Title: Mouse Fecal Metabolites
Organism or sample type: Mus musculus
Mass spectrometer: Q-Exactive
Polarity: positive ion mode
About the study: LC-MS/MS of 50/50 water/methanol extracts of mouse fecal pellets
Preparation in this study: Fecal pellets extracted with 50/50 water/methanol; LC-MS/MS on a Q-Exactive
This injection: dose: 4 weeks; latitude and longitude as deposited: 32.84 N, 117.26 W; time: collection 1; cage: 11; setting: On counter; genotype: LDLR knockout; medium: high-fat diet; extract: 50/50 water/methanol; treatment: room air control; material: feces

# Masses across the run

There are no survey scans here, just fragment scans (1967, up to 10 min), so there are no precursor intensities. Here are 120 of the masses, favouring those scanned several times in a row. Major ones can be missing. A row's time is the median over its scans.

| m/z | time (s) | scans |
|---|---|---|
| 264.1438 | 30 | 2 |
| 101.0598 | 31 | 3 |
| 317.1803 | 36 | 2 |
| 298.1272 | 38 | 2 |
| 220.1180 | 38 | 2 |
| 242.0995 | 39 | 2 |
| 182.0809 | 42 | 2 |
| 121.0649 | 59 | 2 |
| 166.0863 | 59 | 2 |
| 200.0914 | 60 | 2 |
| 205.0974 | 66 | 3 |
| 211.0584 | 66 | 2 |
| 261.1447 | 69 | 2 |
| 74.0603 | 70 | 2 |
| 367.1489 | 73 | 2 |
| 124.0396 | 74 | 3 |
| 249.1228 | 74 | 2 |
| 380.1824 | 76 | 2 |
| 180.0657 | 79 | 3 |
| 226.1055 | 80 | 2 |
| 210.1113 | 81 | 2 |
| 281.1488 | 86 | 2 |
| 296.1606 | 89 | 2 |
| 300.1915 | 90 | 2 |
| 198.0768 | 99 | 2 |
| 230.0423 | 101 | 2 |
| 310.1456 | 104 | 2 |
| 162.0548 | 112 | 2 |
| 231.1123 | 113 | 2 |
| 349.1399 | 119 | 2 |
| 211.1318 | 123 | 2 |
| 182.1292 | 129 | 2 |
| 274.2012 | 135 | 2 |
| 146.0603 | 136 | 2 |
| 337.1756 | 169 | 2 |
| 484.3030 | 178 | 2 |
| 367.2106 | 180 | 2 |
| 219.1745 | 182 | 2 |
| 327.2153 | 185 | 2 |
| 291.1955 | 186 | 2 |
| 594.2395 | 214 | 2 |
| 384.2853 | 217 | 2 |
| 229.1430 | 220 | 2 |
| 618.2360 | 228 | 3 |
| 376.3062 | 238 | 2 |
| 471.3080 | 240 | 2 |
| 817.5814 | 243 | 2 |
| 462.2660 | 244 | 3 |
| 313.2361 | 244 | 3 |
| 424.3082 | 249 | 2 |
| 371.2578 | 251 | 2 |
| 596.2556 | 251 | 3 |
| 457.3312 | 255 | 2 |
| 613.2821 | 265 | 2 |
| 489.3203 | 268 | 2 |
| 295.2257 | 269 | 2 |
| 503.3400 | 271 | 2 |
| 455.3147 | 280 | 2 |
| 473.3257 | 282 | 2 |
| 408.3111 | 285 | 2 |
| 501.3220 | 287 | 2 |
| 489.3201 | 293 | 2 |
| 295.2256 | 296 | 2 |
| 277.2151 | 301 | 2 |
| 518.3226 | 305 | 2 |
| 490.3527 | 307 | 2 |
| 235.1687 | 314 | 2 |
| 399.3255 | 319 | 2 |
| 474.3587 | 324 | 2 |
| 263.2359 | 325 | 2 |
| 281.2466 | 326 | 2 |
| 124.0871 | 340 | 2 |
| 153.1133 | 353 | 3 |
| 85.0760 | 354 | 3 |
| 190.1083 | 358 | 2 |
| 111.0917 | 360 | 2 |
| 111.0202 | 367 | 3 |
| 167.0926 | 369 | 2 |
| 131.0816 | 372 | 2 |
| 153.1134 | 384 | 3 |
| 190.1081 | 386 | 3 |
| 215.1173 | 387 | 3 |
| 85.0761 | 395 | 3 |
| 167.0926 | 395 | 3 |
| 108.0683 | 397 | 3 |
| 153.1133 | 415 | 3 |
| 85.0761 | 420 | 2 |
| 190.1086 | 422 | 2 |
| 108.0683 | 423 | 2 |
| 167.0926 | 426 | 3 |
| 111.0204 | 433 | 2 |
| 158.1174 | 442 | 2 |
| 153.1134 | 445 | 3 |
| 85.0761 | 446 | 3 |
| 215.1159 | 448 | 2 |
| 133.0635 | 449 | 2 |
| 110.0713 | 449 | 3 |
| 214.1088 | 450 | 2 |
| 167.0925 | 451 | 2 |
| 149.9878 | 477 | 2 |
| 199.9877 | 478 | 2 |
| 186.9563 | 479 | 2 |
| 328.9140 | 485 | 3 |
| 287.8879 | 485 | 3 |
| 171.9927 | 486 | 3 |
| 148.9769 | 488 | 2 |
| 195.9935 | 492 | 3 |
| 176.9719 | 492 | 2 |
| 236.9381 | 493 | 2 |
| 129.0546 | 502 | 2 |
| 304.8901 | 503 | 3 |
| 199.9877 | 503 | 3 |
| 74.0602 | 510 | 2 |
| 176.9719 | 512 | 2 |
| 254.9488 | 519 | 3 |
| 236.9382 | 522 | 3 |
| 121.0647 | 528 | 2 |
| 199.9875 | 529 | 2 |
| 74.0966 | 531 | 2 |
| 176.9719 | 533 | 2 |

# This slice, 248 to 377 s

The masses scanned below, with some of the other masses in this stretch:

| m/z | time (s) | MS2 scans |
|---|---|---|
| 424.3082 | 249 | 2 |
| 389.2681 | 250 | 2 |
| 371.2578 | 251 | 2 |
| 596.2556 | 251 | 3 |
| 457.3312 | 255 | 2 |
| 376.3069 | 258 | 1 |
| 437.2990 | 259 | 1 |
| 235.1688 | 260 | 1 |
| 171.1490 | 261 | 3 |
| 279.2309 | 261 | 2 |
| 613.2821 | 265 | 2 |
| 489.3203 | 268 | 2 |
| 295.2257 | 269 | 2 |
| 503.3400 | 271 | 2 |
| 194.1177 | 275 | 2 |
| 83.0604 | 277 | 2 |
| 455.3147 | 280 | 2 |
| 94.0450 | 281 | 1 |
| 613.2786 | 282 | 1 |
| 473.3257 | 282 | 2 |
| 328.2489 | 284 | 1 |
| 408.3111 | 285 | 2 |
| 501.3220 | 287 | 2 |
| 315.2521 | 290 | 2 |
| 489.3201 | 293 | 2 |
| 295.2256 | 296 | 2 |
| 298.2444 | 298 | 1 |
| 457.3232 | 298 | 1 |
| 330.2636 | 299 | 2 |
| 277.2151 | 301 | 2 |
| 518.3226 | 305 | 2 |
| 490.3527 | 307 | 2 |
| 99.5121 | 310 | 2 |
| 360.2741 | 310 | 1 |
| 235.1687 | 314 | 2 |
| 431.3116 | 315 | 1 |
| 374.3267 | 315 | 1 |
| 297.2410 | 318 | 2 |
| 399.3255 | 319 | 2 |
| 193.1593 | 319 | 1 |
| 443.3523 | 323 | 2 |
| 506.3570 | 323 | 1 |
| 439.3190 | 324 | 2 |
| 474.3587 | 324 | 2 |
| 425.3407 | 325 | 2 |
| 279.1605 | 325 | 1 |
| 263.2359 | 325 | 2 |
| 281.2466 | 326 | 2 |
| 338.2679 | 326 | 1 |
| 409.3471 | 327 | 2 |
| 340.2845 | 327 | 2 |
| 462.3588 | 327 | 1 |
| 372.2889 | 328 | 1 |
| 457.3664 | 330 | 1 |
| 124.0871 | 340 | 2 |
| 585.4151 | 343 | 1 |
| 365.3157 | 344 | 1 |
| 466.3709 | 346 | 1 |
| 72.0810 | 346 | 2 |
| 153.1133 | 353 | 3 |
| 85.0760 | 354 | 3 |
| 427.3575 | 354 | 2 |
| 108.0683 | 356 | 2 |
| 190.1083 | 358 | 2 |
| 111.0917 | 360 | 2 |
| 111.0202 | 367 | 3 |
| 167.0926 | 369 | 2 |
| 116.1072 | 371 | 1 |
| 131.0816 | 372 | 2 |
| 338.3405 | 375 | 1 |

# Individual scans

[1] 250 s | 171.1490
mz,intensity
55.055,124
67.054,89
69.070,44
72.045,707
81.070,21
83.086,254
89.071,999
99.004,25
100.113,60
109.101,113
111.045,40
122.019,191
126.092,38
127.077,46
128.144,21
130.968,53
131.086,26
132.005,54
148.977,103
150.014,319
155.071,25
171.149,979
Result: Tentatively 3-Cyclohexyl-1,1-dimethylurea, CN(C)C(=O)NC1CCCCC1 (C9H18N2O, [M+H]+). Estimated probability 0.62.
Candidates for C9H18N2O [M+H]+, with the chance of each: 3-Cyclohexyl-1,1-dimethylurea, CN(C)C(=O)NC1CCCCC1, p=62% | none of these, p=38%
Annotated peaks: 55.055 C4H7+ | 67.054 C5H7+ | 69.070 C5H9+ | 72.045 C3H6NO+ loss of C6H13N | 83.086 C6H11+ loss of C3H8N2O | 89.071 C3H9N2O+ loss of C6H10 | 100.113 C6H14N+ loss of C3H5NO | 109.101 C8H13+ loss of CH6N2O | 171.149 precursor

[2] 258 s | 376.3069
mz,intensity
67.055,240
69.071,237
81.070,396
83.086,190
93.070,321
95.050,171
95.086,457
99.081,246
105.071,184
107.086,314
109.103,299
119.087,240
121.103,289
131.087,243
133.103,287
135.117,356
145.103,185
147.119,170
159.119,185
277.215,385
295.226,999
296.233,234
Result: Formula candidates: C20H42NO5+, score 0.61. If C20H42NO5+: assigned ions: 295.226 C18H31O3+, 277.215 C18H29O2+, 135.117 C10H15+, 119.087 C9H11+, 109.103 C8H13+, 107.086 C8H11+, 105.071 C8H9+, 99.081 C6H11O+, 95.086 C7H11+, 95.050 C6H7O+, 93.070 C7H9+, 83.086 C6H11+, 81.070 C6H9+, 69.071 C5H9+, 67.055 C5H7+. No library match.

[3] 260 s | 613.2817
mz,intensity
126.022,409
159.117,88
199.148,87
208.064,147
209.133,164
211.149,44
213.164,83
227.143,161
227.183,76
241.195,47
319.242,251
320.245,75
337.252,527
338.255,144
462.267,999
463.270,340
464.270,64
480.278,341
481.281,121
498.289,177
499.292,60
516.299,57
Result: Tentatively 3-Sulfocholyltaurine, CC(CCC(=O)NCCS(=O)(=O)O)C1CCC2C3C(O)CC4CC(OS(=O)(=O)O)CCC4(C)C3CC(O)C12C or a related isomer (C26H45NO10S2, [M+NH4]+). Estimated probability 0.52.
Candidates for C26H45NO10S2 [M+NH4]+, with the chance of each: 3-Sulfocholyltaurine, CC(CCC(=O)NCCS(=O)(=O)O)C1CCC2C3C(O)CC4CC(OS(=O)(=O)O)CCC4(C)C3CC(O)C12C, p=28% | CC(CCC(=O)NCCS(=O)(=O)O)C1CCC2C3C(OS(=O)(=O)O)CC4CC(O)CCC4(C)C3CC(O)C12C, p=14% | CC(CCC(=O)NCCS(=O)(=O)O)C1CCC2C3C(O)CC4CC(O)CCC4(C)C3CC(OS(=O)(=O)O)C12C (in silico), p=3% | none of these, p=55%
Annotated peaks: 126.022 C2H8NO3S+ | 159.117 C12H15+ | 199.148 C15H19+ | 208.064 C7H14NO4S+ | 211.149 C16H19+ | 213.164 C16H21+ | 227.143 C16H19O+ | 227.183 C14H27S+ | 241.195 C18H25+ | 498.289 C23H48NO6S2+ | 516.299 C26H46NO7S+ loss of H3NO3S

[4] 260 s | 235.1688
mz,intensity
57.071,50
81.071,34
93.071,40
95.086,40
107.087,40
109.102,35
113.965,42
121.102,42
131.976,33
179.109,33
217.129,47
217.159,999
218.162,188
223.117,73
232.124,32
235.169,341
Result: Tentatively Valerenic acid, CC(=CC1CCC(C)C2CCC(C)=C12)C(=O)O or a related isomer (C15H22O2, [M+H]+). Estimated probability 0.56.
Candidates for C15H22O2 [M+H]+, with the chance of each: Valerenic acid, CC(=CC1CCC(C)C2CCC(C)=C12)C(=O)O, p=37% | none of these, p=63%
Annotated peaks: 57.071 C4H9+ | 93.071 C7H9+ | 107.087 C8H11+ | 217.159 C15H21O+ loss of H2O | 235.169 precursor

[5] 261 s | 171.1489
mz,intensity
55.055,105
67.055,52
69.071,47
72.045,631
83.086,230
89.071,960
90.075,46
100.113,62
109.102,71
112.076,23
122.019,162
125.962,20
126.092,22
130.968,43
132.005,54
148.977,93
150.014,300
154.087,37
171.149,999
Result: Tentatively 3-Cyclohexyl-1,1-dimethylurea, CN(C)C(=O)NC1CCCCC1 (C9H18N2O, [M+H]+). Estimated probability 0.63. Likely class: Organic carbonic acids and derivatives.
Candidates for C9H18N2O [M+H]+, with the chance of each: 3-Cyclohexyl-1,1-dimethylurea, CN(C)C(=O)NC1CCCCC1, p=63% | none of these, p=37%
Annotated peaks: 55.055 C4H7+ | 67.055 C5H7+ | 69.071 C5H9+ | 72.045 C3H6NO+ loss of C6H13N | 83.086 C6H11+ loss of C3H8N2O | 89.071 C3H9N2O+ loss of C6H10 | 100.113 C6H14N+ loss of C3H5NO | 109.102 C8H13+ loss of CH6N2O | 171.149 precursor

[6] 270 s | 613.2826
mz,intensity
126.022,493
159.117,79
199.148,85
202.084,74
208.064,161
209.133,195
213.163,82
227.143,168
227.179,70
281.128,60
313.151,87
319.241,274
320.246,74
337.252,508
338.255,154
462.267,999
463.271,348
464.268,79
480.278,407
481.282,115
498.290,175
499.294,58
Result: Tentatively 3-Sulfocholyltaurine, CC(CCC(=O)NCCS(=O)(=O)O)C1CCC2C3C(O)CC4CC(OS(=O)(=O)O)CCC4(C)C3CC(O)C12C or a related isomer (C26H45NO10S2, [M+NH4]+). Estimated probability 0.52. Likely class: Steroids and steroid derivatives.
Candidates for C26H45NO10S2 [M+NH4]+, with the chance of each: 3-Sulfocholyltaurine, CC(CCC(=O)NCCS(=O)(=O)O)C1CCC2C3C(O)CC4CC(OS(=O)(=O)O)CCC4(C)C3CC(O)C12C, p=28% | CC(CCC(=O)NCCS(=O)(=O)O)C1CCC2C3C(OS(=O)(=O)O)CC4CC(O)CCC4(C)C3CC(O)C12C, p=14% | CC(CCC(=O)NCCS(=O)(=O)O)C1CCC2C3C(O)CC4CC(O)CCC4(C)C3CC(OS(=O)(=O)O)C12C (in silico), p=3% | none of these, p=55%
Annotated peaks: 126.022 C2H8NO3S+ | 159.117 C12H15+ | 199.148 C15H19+ | 208.064 C7H14NO4S+ | 213.163 C16H21+ | 227.143 C16H19O+ | 227.179 C17H23+ | 281.128 C17H17N2O2+ | 498.290 C23H48NO6S2+

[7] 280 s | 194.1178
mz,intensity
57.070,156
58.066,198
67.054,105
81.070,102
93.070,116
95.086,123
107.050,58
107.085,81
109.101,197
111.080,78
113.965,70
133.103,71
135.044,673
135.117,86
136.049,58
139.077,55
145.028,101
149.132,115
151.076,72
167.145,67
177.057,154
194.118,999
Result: C11H16NO2+; most likely C11H16NO2 as [M]+. No structure assigned. Estimated probability 0.76.
Candidates for C11H16NO2 [M]+, with the chance of each: (4-carboxyphenyl)methyl-trimethylazanium, C[N+](C)(C)Cc1ccc(C(=O)O)cc1, p=46% | none of these, p=54%
Annotated peaks: 57.070 C4H9+ | 58.066 C3H8N+ | 67.054 C5H7+ | 81.070 C6H9+ | 93.070 C7H9+ | 95.086 C7H11+ loss of C4H5NO2 | 107.050 C7H7O+ loss of C4H9NO | 107.085 C8H11+ loss of C3H5NO2 | 109.101 C8H13+ loss of C3H3NO2 | 111.080 C7H11O+ loss of C4H5NO | 135.044 C8H7O2+ loss of C3H9N | 135.117 C10H15+ loss of CHNO2 | 151.076 C9H11O2+ loss of C2H5N | 194.118 precursor

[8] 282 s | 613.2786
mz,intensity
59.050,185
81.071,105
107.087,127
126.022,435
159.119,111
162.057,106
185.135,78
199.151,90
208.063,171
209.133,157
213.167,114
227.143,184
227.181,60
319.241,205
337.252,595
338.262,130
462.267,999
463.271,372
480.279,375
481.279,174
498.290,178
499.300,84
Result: Tentatively 3-Sulfocholyltaurine, CC(CCC(=O)NCCS(=O)(=O)O)C1CCC2C3C(O)CC4CC(OS(=O)(=O)O)CCC4(C)C3CC(O)C12C or a related isomer (C26H45NO10S2, [M+NH4]+). Estimated probability 0.52. Likely class: Steroids and steroid derivatives.
Candidates for C26H45NO10S2 [M+NH4]+, with the chance of each: 3-Sulfocholyltaurine, CC(CCC(=O)NCCS(=O)(=O)O)C1CCC2C3C(O)CC4CC(OS(=O)(=O)O)CCC4(C)C3CC(O)C12C, p=28% | CC(CCC(=O)NCCS(=O)(=O)O)C1CCC2C3C(OS(=O)(=O)O)CC4CC(O)CCC4(C)C3CC(O)C12C, p=14% | CC(CCC(=O)NCCS(=O)(=O)O)C1CCC2C3C(O)CC4CC(O)CCC4(C)C3CC(OS(=O)(=O)O)C12C (in silico), p=3% | none of these, p=55%
Annotated peaks: 59.050 C3H7O+ | 81.071 C6H9+ | 107.087 C8H11+ | 126.022 C2H8NO3S+ | 159.119 C9H19S+ | 162.057 C6H12NO2S+ | 185.135 C11H21S+ | 199.151 C12H23S+ | 208.063 C7H14NO4S+ | 213.167 C13H25S+ | 227.143 C16H19O+ | 498.290 C23H48NO6S2+ | 499.300 C25H43N2O8+

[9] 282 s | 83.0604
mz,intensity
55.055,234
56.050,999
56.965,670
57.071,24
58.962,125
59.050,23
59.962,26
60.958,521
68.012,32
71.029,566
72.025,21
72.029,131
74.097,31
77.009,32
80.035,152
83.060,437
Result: The ion is C4H7N2+. This scan alone may not settle the call. Some main peaks are unassigned, so the spectrum may be mixed.

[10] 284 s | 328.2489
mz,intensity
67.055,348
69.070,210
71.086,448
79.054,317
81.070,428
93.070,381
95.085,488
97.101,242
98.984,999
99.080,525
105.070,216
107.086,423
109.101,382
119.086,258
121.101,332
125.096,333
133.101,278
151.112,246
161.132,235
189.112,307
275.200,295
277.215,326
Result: The ion is C18H34NO4+. Estimated probability 0.99.
Annotated peaks: 67.055 C5H7+ | 69.070 C5H9+ | 71.086 C5H11+ | 79.054 C6H7+ | 81.070 C6H9+ | 93.070 C7H9+ | 95.085 C7H11+ | 97.101 C7H13+ | 99.080 C6H11O+ | 105.070 C8H9+ | 107.086 C8H11+ | 109.101 C8H13+ | 119.086 C9H11+ | 125.096 C8H13O+ | 133.101 C10H13+ | 151.112 C10H15O+ | 161.132 C12H17+ | 189.112 C9H17O4+ | 275.200 C18H27O2+ loss of 2 H2O + NH3

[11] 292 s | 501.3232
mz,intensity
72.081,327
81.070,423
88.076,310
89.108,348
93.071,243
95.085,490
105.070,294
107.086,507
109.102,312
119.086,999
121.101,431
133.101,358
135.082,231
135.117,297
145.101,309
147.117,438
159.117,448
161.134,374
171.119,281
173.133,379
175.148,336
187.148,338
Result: Small ions: 145.101 C11H13+, 135.117 C10H15+, 119.086 C9H11+, 109.102 C8H13+, 107.086 C8H11+, 93.071 C7H9+, 89.108 C4H13N2+, 88.076 C4H10NO+, 81.070 C6H9+, 72.081 C4H10N+. No formula scored well. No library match.

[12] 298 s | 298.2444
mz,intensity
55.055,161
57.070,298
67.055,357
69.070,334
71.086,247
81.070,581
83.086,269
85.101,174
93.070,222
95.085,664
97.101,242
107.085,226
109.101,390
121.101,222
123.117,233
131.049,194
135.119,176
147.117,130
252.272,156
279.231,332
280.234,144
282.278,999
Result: Best ion formula, uncertain: C18H33O3+. What was isolated is the M+1 isotope of that ion. Estimated probability 0.79.

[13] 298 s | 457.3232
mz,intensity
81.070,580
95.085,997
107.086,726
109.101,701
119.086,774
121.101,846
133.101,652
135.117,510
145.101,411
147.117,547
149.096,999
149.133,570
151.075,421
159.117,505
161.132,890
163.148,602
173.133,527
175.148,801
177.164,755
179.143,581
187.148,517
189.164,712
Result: Best ion formula, uncertain: C29H43O4+. What was isolated is the M+2 isotope of that ion. Estimated probability 0.66.

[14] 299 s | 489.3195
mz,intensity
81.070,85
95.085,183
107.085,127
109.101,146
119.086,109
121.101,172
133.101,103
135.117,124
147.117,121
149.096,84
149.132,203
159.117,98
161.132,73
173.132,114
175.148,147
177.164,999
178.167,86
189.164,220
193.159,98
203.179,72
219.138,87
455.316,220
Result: Best ion formula, uncertain: C29H45O6+. Estimated probability 0.50.
Annotated peaks: 81.070 C6H9+ | 95.085 C7H11+ | 107.085 C8H11+ | 109.101 C8H13+ | 119.086 C9H11+ | 133.101 C10H13+ | 135.117 C10H15+ | 147.117 C11H15+ | 149.096 C10H13O+ | 149.132 C11H17+ | 159.117 C12H15+ | 161.132 C12H17+ | 173.132 C13H17+ | 175.148 C13H19+ | 177.164 C13H21+ | 189.164 C14H21+ | 193.159 C13H21O+ | 203.179 C15H23+ | 219.138 C14H19O2+

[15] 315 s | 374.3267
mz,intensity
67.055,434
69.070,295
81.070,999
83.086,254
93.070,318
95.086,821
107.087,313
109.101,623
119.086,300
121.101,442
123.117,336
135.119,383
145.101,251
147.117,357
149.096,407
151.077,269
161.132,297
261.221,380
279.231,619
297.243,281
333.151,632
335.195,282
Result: C21H44NO4+; most likely C21H40O4 as [M+NH4]+. No structure assigned. This scan alone may not settle the call. Estimated probability 0.83.
Annotated peaks: 67.055 C5H7+ | 69.070 C5H9+ | 81.070 C6H9+ | 83.086 C6H11+ | 93.070 C7H9+ | 95.086 C7H11+ | 107.087 C8H11+ | 109.101 C8H13+ | 119.086 C9H11+ | 123.117 C9H15+ | 145.101 C11H13+ | 147.117 C11H15+ | 149.096 C10H13O+ | 161.132 C12H17+ | 261.221 C18H29O+ | 279.231 C18H31O2+ | 297.243 C18H33O3+

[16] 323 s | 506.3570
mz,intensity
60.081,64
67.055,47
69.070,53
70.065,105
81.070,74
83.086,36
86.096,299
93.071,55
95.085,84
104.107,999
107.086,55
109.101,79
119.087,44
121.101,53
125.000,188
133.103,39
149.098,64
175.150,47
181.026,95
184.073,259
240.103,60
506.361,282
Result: Probably LPC O-18:2, C26H52NO6P, as [M+H]+. This scan alone may not settle the call. Estimated probability 0.85.
Annotated peaks: 60.081 C3H10N+ | 67.055 C5H7+ | 69.070 C5H9+ | 70.065 C4H8N+ | 81.070 C6H9+ | 86.096 C5H12N+ | 93.071 C7H9+ | 95.085 C7H11+ | 104.107 C5H14NO+ | 107.086 C8H11+ | 109.101 C8H13+ | 119.087 C9H11+ | 125.000 C2H6O4P+ | 181.026 C5H10O5P+ | 184.073 C5H15NO4P+ | 506.361 precursor

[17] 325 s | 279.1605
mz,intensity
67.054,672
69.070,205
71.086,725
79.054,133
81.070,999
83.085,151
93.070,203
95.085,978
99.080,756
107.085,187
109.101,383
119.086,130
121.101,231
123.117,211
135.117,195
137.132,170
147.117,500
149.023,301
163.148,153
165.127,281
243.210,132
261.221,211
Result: C16H23O4+; most likely C16H22O4 as [M+H]+. No structure assigned. Estimated probability 0.97.
Annotated peaks: 67.054 C5H7+ | 69.070 C5H9+ | 71.086 C5H11+ | 79.054 C6H7+ | 81.070 C6H9+ | 83.085 C6H11+ | 93.070 C7H9+ | 95.085 C7H11+ | 99.080 C6H11O+ | 107.085 C8H11+ | 109.101 C8H13+ | 119.086 C9H11+ | 123.117 C9H15+ | 135.117 C10H15+ | 137.132 C10H17+ | 147.117 C11H15+ | 149.023 C8H5O3+ | 163.148 C12H19+ | 165.127 C11H17O+

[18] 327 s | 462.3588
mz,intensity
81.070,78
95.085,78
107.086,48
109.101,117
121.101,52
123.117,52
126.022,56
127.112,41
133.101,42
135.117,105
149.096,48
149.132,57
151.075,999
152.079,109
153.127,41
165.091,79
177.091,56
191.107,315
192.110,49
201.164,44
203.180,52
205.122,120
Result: C28H48NO4+; most likely C28H44O4 as [M+NH4]+. No structure assigned. Estimated probability 0.98. Likely class: Prenol lipids.
Annotated peaks: 81.070 C6H9+ | 95.085 C7H11+ | 107.086 C8H11+ | 109.101 C8H13+ | 123.117 C9H15+ | 127.112 C8H15O+ | 133.101 C10H13+ | 135.117 C10H15+ | 149.096 C10H13O+ | 149.132 C11H17+ | 151.075 C9H11O2+ | 153.127 C10H17O+ | 165.091 C10H13O2+ | 177.091 C11H13O2+ | 191.107 C12H15O2+ | 201.164 C15H21+ | 203.180 C15H23+ | 205.122 C13H17O2+

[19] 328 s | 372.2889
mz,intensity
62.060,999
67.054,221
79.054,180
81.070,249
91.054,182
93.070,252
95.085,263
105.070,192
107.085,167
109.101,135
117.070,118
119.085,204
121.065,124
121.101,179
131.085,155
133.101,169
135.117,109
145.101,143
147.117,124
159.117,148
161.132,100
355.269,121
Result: Level 3: NAE 22:6 | C24H37NO2 | [M+H]+. Double-bond position and branching are not determined.
Annotated peaks: 62.060 C2H8NO+ | 67.054 C5H7+ | 79.054 C6H7+ | 81.070 C6H9+ | 91.054 C7H7+ | 93.070 C7H9+ | 95.085 C7H11+ | 105.070 C8H9+ | 107.085 C8H11+ | 109.101 C8H13+ | 117.070 C9H9+ | 119.085 C9H11+ | 121.065 C8H9O+ | 131.085 C10H11+ | 133.101 C10H13+ | 135.117 C10H15+ | 145.101 C11H13+ | 147.117 C11H15+ | 159.117 C12H15+ | 161.132 C12H17+

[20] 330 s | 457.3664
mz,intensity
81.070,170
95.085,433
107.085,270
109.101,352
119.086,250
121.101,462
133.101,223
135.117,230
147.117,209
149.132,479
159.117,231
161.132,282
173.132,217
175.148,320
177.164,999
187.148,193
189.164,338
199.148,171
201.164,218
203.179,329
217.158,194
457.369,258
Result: C30H49O3+; most likely C30H48O3 as [M+H]+. No structure assigned. Estimated probability 0.86. Likely class: Prenol lipids.
Annotated peaks: 81.070 C6H9+ | 95.085 C7H11+ | 107.085 C8H11+ | 109.101 C8H13+ | 119.086 C9H11+ | 133.101 C10H13+ | 135.117 C10H15+ | 147.117 C11H15+ | 149.132 C11H17+ | 159.117 C12H15+ | 161.132 C12H17+ | 173.132 C13H17+ | 175.148 C13H19+ | 177.164 C13H21+ | 187.148 C14H19+ | 189.164 C14H21+ | 199.148 C15H19+ | 201.164 C15H21+ | 203.179 C15H23+ | 217.158 C15H21O+ | 457.369 precursor

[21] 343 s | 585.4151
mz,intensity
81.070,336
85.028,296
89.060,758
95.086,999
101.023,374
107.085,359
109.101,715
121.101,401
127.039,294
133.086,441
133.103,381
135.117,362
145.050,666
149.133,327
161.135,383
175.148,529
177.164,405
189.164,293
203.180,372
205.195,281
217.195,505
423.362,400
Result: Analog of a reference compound (CC(=O)OCC1(C)C(OC(C)=O)CCC2(C)CC3CCC4C(=CC(=O)C5C(C)(C)C(OC(C)=O)CCC45C)CC3(C)CC21); mass difference -13.9793, +H2 -O. That gives C36H56O6 ([M+H]+). Treat the relationship as a lead only.
Annotated peaks: 81.070 C6H9+ | 85.028 C4H5O2+ | 95.086 C7H11+ | 107.085 C8H11+ | 109.101 C8H13+ | 127.039 C6H7O3+ | 135.117 C10H15+ | 149.133 C11H17+ | 175.148 C13H19+ | 177.164 C13H21+ | 189.164 C14H21+ | 203.180 C15H23+ | 205.195 C15H25+ | 217.195 C16H25+ | 423.362 C30H47O+

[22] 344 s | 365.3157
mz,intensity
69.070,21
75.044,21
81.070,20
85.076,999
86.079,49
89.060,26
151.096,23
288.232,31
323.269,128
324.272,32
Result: The ion is C22H41N2O2+. Estimated probability 0.98.
Annotated peaks: 85.076 C4H9N2+ | 323.269 C19H35N2O2+ loss of C3H6

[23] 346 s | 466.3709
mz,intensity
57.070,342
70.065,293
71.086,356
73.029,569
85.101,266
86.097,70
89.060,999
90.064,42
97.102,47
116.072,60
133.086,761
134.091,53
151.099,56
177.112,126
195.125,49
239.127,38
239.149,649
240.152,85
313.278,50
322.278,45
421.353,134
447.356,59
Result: The ion is C24H52NO7+. Estimated probability 0.90. Likely class: Carboxylic acids and derivatives.
Annotated peaks: 57.070 C4H9+ | 71.086 C5H11+ | 73.029 C3H5O2+ | 85.101 C6H13+ | 97.102 C7H13+ | 239.149 C10H23O6+ | 421.353 C23H49O6+ loss of CH3NO

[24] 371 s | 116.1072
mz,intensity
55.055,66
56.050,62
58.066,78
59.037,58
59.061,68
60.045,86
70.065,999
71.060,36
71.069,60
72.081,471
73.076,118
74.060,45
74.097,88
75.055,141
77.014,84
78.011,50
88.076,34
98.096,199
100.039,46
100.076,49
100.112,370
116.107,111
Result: The ion is C6H14NO+. Estimated probability 1.00.
Annotated peaks: 55.055 C4H7+ loss of C2H7NO | 56.050 C3H6N+ loss of C3H8O | 58.066 C3H8N+ loss of C3H6O | 60.045 C2H6NO+ loss of C4H8 | 70.065 C4H8N+ loss of C2H6O | 72.081 C4H10N+ loss of C2H4O | 74.060 C3H8NO+ loss of C3H6 | 74.097 C4H12N+ loss of C2H2O | 98.096 C6H12N+ loss of H2O | 100.076 C5H10NO+ loss of CH4 | 116.107 precursor

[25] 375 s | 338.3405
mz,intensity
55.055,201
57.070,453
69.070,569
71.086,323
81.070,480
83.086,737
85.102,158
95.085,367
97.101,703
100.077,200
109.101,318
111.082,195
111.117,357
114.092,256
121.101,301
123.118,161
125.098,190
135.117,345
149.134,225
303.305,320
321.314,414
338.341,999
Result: Best ion formula, uncertain: C22H44NO+. Estimated probability 0.80.
Annotated peaks: 55.055 C4H7+ | 57.070 C4H9+ | 69.070 C5H9+ | 71.086 C5H11+ | 81.070 C6H9+ | 83.086 C6H11+ | 85.102 C6H13+ | 95.085 C7H11+ | 97.101 C7H13+ | 100.077 C5H10NO+ | 109.101 C8H13+ | 111.082 C7H11O+ | 111.117 C8H15+ | 114.092 C6H12NO+ | 123.118 C9H15+ | 125.098 C8H13O+ | 135.117 C10H15+ | 303.305 C22H39+ loss of H2O + NH3 | 321.314 C22H41O+ loss of NH3 | 338.341 precursor

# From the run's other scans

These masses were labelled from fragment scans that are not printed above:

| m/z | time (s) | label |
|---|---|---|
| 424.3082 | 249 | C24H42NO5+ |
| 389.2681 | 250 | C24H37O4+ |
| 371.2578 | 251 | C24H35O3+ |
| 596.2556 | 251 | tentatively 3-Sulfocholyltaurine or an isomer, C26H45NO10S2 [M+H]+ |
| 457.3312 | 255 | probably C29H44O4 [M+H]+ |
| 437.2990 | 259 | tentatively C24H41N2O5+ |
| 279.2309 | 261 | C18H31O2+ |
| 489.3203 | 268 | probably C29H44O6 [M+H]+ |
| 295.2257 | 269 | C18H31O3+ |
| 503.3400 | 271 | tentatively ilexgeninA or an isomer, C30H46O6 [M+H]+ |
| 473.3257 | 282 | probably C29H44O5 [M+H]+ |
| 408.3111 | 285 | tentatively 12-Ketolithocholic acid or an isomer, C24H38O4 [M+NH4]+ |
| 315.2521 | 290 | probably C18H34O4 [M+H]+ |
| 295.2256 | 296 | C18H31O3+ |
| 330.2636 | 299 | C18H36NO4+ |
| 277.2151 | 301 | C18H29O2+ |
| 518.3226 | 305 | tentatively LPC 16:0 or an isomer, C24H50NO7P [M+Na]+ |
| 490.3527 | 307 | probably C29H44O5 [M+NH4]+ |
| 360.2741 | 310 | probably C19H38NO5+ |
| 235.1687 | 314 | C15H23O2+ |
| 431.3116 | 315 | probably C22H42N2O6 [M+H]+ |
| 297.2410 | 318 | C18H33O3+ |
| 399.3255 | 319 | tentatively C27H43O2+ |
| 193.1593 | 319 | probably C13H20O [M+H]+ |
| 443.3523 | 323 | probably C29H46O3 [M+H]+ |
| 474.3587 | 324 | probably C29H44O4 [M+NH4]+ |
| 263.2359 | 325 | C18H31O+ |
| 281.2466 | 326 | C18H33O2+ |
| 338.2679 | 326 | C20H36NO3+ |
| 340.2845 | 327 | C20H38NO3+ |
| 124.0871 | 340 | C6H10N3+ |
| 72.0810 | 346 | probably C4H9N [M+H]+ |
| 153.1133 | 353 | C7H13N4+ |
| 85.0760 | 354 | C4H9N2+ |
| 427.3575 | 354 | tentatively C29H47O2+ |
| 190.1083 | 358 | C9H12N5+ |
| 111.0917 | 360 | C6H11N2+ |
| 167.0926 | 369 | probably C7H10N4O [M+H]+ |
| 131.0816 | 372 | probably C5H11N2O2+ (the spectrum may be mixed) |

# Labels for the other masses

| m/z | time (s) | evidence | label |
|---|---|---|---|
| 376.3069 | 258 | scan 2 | unassigned |
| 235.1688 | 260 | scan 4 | tentatively Valerenic acid or an isomer, C15H22O2 [M+H]+ |
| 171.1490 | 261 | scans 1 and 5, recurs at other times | tentatively 3-Cyclohexyl-1,1-dimethylurea, C9H18N2O [M+H]+ (perhaps background, or a peak's tail) |
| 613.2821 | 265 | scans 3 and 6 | tentatively 3-Sulfocholyltaurine or an isomer, C26H45NO10S2 [M+NH4]+ |
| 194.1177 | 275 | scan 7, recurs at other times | probably C11H16NO2 [M]+ (perhaps background, or a peak's tail) |
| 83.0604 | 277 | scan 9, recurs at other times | probably C4H7N2+ (the spectrum may be mixed) (perhaps background, or a peak's tail) |
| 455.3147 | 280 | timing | probably [M+H-H2O]+ of the molecule that gives 473.3257 (C29H44O5) |
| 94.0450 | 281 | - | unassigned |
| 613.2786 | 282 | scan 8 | tentatively 3-Sulfocholyltaurine or an isomer, C26H45NO10S2 [M+NH4]+ |
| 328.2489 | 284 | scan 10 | C18H34NO4+ |
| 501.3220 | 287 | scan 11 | unassigned |
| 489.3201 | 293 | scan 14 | tentatively C29H45O6+ |
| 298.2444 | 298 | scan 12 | perhaps an isotope peak of C18H33O3+ |
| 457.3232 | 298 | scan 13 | perhaps an isotope peak of C29H43O4+ |
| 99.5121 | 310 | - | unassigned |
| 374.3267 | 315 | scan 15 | probably C21H40O4 [M+NH4]+ |
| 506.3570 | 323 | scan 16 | likely LPC O-18:2, C26H52NO6P [M+H]+ |
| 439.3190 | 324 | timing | probably [M+H-H2O]+ of the molecule that gives 474.3587 (C29H44O4) |
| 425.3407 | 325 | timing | probably [M+H-H2O]+ of the molecule that gives 443.3523 (C29H46O3) |
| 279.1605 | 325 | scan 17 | probably C16H22O4 [M+H]+ |
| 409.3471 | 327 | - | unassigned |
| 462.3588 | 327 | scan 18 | probably C28H44O4 [M+NH4]+ |
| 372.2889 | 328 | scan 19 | NAE 22:6, C24H37NO2 [M+H]+ |
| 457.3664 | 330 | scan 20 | probably C30H48O3 [M+H]+ |
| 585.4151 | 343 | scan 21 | probably C36H56O6 [M+H]+ |
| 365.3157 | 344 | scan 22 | C22H41N2O2+ |
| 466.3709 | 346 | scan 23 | C24H52NO7+ |
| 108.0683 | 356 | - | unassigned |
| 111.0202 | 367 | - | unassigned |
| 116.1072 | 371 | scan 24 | C6H14NO+ |
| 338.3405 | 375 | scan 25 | tentatively C22H44NO+ |

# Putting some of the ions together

- At 282 s, 2 masses probably come from one molecule, C29H44O5: 473.3257 [M+H]+ and 455.3147 [M+H-H2O]+.
- At 323 s, 2 masses probably come from one molecule, C29H46O3: 443.3523 [M+H]+ and 425.3407 [M+H-H2O]+.
- At 324 s, 2 masses probably come from one molecule, C29H44O4: 474.3587 [M+NH4]+ and 439.3190 [M+H-H2O]+.